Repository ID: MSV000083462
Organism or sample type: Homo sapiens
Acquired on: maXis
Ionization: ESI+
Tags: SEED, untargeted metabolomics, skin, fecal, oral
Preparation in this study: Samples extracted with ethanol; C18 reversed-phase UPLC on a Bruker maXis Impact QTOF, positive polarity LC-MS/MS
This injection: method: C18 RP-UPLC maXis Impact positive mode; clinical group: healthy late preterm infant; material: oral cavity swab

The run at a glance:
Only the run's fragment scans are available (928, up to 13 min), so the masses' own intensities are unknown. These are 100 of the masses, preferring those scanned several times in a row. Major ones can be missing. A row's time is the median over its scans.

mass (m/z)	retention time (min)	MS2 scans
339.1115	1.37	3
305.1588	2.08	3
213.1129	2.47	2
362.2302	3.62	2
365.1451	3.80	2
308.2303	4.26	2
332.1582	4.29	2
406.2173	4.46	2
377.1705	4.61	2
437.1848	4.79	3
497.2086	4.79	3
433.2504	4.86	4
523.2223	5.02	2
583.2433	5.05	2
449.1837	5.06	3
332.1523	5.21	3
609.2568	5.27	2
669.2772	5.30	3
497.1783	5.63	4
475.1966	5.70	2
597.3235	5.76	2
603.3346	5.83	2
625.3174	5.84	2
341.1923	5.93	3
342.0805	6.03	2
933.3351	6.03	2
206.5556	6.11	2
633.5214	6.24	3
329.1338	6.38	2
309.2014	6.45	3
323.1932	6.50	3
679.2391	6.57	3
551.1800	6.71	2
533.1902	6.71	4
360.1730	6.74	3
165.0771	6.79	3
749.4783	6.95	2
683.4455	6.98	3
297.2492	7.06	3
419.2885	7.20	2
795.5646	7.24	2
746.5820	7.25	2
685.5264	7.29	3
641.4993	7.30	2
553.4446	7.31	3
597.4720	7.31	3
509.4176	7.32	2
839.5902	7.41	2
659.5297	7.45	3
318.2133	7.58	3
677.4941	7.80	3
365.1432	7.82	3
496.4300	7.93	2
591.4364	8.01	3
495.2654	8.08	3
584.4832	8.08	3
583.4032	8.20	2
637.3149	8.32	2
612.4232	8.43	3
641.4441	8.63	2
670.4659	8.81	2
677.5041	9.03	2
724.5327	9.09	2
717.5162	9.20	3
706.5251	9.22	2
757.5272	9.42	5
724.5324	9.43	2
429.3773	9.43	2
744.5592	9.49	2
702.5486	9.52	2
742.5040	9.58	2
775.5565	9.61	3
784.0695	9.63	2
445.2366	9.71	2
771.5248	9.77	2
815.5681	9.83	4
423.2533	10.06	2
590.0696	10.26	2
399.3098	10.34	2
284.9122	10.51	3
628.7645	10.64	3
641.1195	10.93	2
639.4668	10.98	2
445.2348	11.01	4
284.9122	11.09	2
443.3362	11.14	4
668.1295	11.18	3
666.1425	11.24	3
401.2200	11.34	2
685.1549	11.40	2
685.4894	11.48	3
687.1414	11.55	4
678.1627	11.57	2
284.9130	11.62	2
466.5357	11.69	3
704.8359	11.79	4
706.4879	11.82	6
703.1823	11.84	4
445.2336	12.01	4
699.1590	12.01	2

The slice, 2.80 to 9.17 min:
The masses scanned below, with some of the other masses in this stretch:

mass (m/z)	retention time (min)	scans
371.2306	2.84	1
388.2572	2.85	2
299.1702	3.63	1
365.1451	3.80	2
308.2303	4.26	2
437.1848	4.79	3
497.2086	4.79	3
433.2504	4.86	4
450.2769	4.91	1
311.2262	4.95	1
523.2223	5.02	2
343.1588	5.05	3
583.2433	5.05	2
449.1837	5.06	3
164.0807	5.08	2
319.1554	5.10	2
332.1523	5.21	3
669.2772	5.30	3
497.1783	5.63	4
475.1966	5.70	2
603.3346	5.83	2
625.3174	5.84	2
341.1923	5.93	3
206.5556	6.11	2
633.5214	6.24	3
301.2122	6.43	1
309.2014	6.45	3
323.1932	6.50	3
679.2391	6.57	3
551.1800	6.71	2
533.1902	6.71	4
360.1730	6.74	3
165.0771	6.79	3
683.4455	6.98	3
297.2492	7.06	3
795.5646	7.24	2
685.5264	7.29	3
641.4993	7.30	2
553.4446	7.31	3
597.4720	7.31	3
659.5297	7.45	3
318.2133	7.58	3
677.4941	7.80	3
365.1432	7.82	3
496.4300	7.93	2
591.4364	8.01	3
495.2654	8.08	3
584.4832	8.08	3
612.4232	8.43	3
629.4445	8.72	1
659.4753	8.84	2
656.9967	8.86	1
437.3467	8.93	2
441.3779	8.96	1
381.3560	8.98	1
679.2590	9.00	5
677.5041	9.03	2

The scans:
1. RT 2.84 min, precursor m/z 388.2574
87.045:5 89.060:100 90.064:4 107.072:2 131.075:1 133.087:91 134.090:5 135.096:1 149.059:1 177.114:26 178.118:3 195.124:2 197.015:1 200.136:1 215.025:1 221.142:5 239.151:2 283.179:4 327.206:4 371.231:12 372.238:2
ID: Ion formula C16H38NO9+; adduct and structure open. Class: Organooxygen compounds.
Peaks: 87.045: C4H7O2+; 89.060: C4H9O2+; 133.087: C6H13O3+; 327.206: C14H31O8+ (loss of C2H7NO); 371.231: C16H35O9+ (loss of NH3)

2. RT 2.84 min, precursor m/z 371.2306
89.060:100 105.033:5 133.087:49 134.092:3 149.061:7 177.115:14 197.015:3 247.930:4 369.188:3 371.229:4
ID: [M+H]+ of C16H34O9: Octaethylene glycol, OCCOCCOCCOCCOCCOCCOCCOCCO. Class: Organooxygen compounds.
Chance of each structure for C16H34O9 [M+H]+: Octaethylene glycol, OCCOCCOCCOCCOCCOCCOCCOCCO 90%; something else 10%
Peaks: 89.060: C4H9O2+ from *CCOCCO; 105.033: C7H5O+; 133.087: C6H13O3+ from *CCOCCOCCO; 149.061: C9H9O2+; 371.229: precursor

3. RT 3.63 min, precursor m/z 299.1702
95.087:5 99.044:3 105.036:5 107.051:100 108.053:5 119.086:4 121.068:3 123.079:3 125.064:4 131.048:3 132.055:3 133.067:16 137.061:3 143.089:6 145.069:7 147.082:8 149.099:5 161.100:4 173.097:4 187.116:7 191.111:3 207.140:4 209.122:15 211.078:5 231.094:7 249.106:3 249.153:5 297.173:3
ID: Formula candidates: C16H27O3S+, score 0.22.

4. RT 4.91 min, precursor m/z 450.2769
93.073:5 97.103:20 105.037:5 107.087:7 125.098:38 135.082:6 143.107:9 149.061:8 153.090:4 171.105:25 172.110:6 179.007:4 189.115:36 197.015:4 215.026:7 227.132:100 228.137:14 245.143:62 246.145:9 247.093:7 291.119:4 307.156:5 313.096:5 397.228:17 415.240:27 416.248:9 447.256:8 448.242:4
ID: Losses from the precursor: H2O + NH3 to 415.240. Fragments with one fitting formula: 107.087 C8H11+, 97.103 C7H13+. Formula candidates: C27H36N3O3+, score 0.24.

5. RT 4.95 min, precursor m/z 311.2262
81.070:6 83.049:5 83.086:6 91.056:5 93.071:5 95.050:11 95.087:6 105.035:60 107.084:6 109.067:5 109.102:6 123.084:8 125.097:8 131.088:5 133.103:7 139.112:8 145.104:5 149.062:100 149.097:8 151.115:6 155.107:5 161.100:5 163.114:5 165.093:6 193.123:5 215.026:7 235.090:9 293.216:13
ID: Tentative composition C18H31O4+.
Peaks: 81.070: C6H9+; 83.049: C5H7O+; 83.086: C6H11+; 91.056: C7H7+; 93.071: C7H9+; 95.050: C6H7O+; 95.087: C7H11+; 105.035: C7H5O+; 107.084: C8H11+; 109.067: C7H9O+; 109.102: C8H13+; 125.097: C8H13O+; 133.103: C10H13+; 139.112: C9H15O+; 149.062: C9H9O2+; 149.097: C10H13O+; 155.107: C9H15O2+; 165.093: C10H13O2+; 193.123: C12H17O2+

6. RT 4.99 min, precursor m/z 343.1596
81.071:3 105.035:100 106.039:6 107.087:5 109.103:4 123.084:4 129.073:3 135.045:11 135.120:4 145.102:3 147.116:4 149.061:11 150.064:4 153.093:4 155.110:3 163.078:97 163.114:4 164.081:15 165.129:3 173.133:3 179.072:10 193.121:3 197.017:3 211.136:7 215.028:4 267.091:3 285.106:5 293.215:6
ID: Tentative composition C20H24ClN2O+. This scan alone may not settle the call.
Peaks: 105.035: C7H5O+; 107.087: C8H11+; 215.028: C13H8ClO+; 285.106: C18H18ClO+ (loss of C2H6N2)

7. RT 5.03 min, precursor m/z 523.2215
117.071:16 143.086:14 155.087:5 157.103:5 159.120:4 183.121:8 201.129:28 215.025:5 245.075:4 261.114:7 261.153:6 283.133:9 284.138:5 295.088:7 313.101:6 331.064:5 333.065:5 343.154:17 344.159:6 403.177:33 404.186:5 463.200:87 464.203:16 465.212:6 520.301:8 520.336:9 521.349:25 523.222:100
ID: Tentative composition C24H36NaO11+. This scan alone may not settle the call.
Peaks: 117.071: C9H9+; 143.086: C11H11+; 155.087: C12H11+; 157.103: C12H13+; 201.129: C14H17O+; 261.114: C15H17O4+; 343.154: C18H24NaO5+; 523.222: precursor

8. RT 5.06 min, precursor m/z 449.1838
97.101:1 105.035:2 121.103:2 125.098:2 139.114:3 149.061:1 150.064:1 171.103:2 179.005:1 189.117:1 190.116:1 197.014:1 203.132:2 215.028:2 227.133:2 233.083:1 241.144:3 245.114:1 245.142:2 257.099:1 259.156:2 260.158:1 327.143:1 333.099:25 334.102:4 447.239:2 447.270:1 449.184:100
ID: Tentative composition C21H30NaO9+. This scan alone may not settle the call.

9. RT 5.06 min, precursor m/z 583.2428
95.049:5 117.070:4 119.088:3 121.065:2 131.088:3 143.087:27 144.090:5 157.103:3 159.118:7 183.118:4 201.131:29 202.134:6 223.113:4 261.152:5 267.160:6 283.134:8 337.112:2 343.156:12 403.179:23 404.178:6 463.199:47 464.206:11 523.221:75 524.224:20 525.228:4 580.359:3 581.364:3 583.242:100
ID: Tentative composition C28H39O13+. This scan alone may not settle the call.
Peaks: 95.049: C6H7O+; 117.070: C9H9+; 143.087: C11H11+; 157.103: C12H13+; 159.118: C12H15+; 183.118: C14H15+; 223.113: C16H15O+; 261.152: C16H21O3+; 267.160: C15H23O4+; 283.134: C18H19O3+; 343.156: C20H23O5+; 403.179: C22H27O7+; 463.199: C24H31O9+; 523.221: C26H35O11+ (loss of C2H4O2); 583.242: precursor

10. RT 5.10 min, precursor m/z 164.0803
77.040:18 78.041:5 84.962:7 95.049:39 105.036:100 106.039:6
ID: Ion formula C10H11O2+; adduct and structure open. The selected precursor is its M+1 isotope peak.

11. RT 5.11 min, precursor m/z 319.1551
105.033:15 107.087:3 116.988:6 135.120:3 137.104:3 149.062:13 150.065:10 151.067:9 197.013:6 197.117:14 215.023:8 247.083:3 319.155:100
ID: Ion C16H24NaO5+, likely [M+Na]+ of C16H24O5; structure open.

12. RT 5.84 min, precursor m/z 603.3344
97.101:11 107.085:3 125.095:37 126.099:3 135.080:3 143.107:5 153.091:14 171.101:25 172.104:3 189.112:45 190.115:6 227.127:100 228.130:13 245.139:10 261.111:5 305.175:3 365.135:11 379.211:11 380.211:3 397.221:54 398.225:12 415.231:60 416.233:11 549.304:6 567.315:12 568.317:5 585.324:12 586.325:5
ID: Ion formula C30H51O12+; adduct and structure open. Another ion of the same compound would help confirm this.
Peaks: 97.101: C7H13+; 125.095: C8H13O+; 143.107: C8H15O2+; 153.091: C9H13O2+; 171.101: C9H15O3+; 189.112: C9H17O4+; 227.127: C12H19O4+; 245.139: C12H21O5+; 261.111: C15H17O4+; 379.211: C21H31O6+; 397.221: C21H33O7+; 415.231: C21H35O8+; 549.304: C30H45O9+ (loss of 3 H2O); 567.315: C30H47O10+ (loss of 2 H2O); 585.324: C30H49O11+ (loss of H2O)

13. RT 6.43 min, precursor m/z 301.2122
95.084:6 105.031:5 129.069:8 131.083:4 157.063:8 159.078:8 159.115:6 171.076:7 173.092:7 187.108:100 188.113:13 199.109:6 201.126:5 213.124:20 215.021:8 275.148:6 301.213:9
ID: Tentative composition C18H30NaO2+. Another ion of the same compound would help confirm this.
Peaks: 105.031: C5H6NaO+; 157.063: C9H10NaO+; 159.078: C9H12NaO+; 187.108: C11H16NaO+; 199.109: C12H16NaO+; 201.126: C12H18NaO+; 213.124: C13H18NaO+ (loss of C5H12O); 301.213: precursor

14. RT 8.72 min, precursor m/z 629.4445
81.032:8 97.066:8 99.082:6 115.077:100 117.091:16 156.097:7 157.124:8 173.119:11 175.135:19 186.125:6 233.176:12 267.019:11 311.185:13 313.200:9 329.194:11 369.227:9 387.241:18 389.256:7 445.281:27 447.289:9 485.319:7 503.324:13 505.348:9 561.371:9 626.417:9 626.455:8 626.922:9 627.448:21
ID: Tentative composition C36H62NaO7+. This scan alone may not settle the call.
Peaks: 97.066: C6H9O+; 99.082: C6H11O+; 115.077: C6H11O2+; 117.091: C6H13O2+; 157.124: C9H17O2+; 173.119: C9H17O3+; 175.135: C9H19O3+; 233.176: C12H25O4+; 387.241: C20H35O7+; 485.319: C28H46NaO5+; 561.371: C31H54NaO7+ (loss of C5H8)

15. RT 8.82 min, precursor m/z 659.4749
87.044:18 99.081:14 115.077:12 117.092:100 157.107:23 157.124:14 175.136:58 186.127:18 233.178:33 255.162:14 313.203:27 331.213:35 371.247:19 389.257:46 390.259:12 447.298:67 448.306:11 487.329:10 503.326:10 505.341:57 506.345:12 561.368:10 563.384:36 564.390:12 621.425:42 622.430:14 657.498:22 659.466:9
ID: Fragments with one fitting formula: 157.124 C9H17O2+, 87.044 C4H7O2+.

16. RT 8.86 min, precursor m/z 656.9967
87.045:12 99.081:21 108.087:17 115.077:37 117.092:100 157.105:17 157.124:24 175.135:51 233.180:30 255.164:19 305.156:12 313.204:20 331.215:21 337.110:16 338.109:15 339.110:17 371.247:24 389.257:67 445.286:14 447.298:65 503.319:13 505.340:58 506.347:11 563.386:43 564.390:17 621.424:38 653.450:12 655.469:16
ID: Fragments with one fitting formula: 157.124 C9H17O2+, 87.045 C4H7O2+.

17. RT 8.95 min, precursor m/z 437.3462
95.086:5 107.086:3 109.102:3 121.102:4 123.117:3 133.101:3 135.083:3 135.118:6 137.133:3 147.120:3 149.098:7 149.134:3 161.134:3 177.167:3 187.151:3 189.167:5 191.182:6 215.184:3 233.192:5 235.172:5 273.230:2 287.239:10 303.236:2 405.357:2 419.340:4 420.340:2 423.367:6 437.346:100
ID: Ion formula C30H45O2+; adduct and structure open. This scan alone may not settle the call.
Chance of each structure for C30H44O2 [M+H]+: CC1CCC2(C)CCC3(C)C(=CC(=O)C4C5(C)C=CC(=O)C(C)(C)C5CCC43C)C2C1C (in silico) 10%; CC1(C)CCC2(C)CCC3(C)C(=CC(=O)C4C5(C)C=CC(=O)C(C)(C)C5CCC43C)C2C1 (in silico) 9%; something else 81%
Peaks: 95.086: C7H11+; 107.086: C8H11+; 109.102: C8H13+; 121.102: C9H13+; 123.117: C9H15+; 133.101: C10H13+; 135.118: C10H15+; 137.133: C10H17+; 149.098: C10H13O+; 149.134: C11H17+; 161.134: C12H17+; 233.192: C16H25O+; 235.172: C15H23O2+; 287.239: C20H31O+; 303.236: C20H31O2+; 437.346: precursor

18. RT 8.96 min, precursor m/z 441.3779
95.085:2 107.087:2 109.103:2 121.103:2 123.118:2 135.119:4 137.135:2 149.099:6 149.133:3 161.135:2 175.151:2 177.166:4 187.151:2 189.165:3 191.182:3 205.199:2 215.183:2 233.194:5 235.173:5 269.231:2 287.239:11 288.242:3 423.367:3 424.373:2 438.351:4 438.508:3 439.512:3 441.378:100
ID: Likely 11-oxo-alpha-amyrin, CC1CCC2(C)CCC3(C)C(=CC(=O)C4C5(C)CCC(O)C(C)(C)C5CCC43C)C2C1C (C30H48O2, [M+H]+). Class: Prenol lipids.
Chance of each structure for C30H48O2 [M+H]+: 11-oxo-alpha-amyrin, CC1CCC2(C)CCC3(C)C(=CC(=O)C4C5(C)CCC(O)C(C)(C)C5CCC43C)C2C1C 72%; 11-oxo-beta-amyrin, CC1(C)CCC2(C)CCC3(C)C(=CC(=O)C4C5(C)CCC(O)C(C)(C)C5CCC43C)C2C1 16%; something else 12%
Peaks: 95.085: C7H11+; 107.087: C8H11+; 109.103: C8H13+; 121.103: C9H13+; 123.118: C9H15+; 135.119: C10H15+; 149.133: C11H17+; 177.166: C13H21+; 189.165: C14H21+; 191.182: C14H23+; 287.239: C20H31O+; 423.367: C30H47O+ (loss of H2O); 441.378: precursor

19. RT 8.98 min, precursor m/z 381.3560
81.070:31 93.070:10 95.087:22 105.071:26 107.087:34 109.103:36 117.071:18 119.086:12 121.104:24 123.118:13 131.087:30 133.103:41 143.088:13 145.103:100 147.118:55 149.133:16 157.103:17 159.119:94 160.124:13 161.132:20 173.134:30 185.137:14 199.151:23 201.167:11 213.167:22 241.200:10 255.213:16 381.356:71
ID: Ion C28H45+, likely [M+H-2H2O]+ of C28H48O2; structure open.
Peaks: 81.070: C6H9+; 93.070: C7H9+; 95.087: C7H11+; 105.071: C8H9+; 107.087: C8H11+; 109.103: C8H13+; 117.071: C9H9+; 119.086: C9H11+; 123.118: C9H15+; 131.087: C10H11+; 133.103: C10H13+; 145.103: C11H13+; 147.118: C11H15+; 149.133: C11H17+; 157.103: C12H13+; 161.132: C12H17+; 173.134: C13H17+; 199.151: C15H19+; 255.213: C19H27+; 381.356: precursor

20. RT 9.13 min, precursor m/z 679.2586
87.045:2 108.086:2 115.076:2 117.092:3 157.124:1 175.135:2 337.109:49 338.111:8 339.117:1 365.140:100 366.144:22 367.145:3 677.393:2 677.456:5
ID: Formula candidates: C33H43O15+, score 0.44.

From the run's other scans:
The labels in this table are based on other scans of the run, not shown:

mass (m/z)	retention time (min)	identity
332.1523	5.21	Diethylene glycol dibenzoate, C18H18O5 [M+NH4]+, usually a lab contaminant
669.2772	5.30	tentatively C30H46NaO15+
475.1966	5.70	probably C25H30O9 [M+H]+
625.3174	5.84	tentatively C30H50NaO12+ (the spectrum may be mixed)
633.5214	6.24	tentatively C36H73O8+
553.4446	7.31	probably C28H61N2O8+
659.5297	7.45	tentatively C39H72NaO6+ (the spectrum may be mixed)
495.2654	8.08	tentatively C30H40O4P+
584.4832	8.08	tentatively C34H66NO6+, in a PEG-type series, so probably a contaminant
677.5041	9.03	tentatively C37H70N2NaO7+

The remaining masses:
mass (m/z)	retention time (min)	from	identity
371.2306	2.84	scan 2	Octaethylene glycol, C16H34O9 [M+H]+, usually a lab contaminant
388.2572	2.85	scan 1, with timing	probably [M+NH4]+ of the molecule that gives 371.2306 (Octaethylene glycol), usually a lab contaminant
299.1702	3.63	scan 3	unlabelled
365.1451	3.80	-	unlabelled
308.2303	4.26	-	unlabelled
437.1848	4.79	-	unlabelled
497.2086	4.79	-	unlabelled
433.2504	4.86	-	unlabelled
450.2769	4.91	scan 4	unlabelled
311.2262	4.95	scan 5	tentatively C18H31O4+
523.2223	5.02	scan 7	tentatively C24H36NaO11+
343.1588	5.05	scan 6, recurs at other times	tentatively C20H24ClN2O+ (perhaps background, or a peak's tail)
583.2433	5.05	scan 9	tentatively C28H39O13+
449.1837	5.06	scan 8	tentatively C21H30NaO9+
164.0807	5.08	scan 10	perhaps an isotope peak of C10H11O2+
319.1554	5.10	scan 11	probably C16H24O5 [M+Na]+
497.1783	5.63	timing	probably [M+Na]+ of the molecule that gives 475.1966 (C25H30O9)
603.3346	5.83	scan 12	probably C30H51O12+
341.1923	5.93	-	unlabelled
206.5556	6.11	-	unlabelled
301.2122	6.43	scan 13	tentatively C18H30NaO2+
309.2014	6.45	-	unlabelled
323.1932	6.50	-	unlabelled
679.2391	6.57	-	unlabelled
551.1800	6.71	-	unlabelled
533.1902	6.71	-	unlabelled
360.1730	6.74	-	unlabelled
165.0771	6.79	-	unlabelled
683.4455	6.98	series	likely an ethoxylated polymer, in a series 44.026 Da apart in neutral mass
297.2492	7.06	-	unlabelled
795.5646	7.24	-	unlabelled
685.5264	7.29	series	likely an ethoxylated polymer, in a series 44.026 Da apart in neutral mass
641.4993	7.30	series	likely an ethoxylated polymer, in a series 44.026 Da apart in neutral mass
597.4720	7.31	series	likely an ethoxylated polymer, in a series 44.026 Da apart in neutral mass
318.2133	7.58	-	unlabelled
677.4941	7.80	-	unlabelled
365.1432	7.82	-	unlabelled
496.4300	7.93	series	likely an ethoxylated polymer, in a series 44.026 Da apart in neutral mass
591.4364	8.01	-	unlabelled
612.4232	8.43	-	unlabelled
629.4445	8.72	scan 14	tentatively C36H62NaO7+
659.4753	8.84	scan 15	unlabelled
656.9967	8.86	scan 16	unlabelled
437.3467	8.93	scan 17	probably C30H45O2+
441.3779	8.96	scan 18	likely 11-oxo-alpha-amyrin, C30H48O2 [M+H]+
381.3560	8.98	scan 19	probably C28H48O2 [M+H-2H2O]+
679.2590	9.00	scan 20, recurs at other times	unlabelled (perhaps background, or a peak's tail)

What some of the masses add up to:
- At 2.84 min, 2 masses probably come from one molecule, Octaethylene glycol (C16H34O9), usually a lab contaminant: 371.2306 [M+H]+ and 388.2572 [M+NH4]+.
- At 5.70 min, 2 masses probably come from one molecule, C25H30O9: 475.1966 [M+H]+ and 497.1783 [M+Na]+.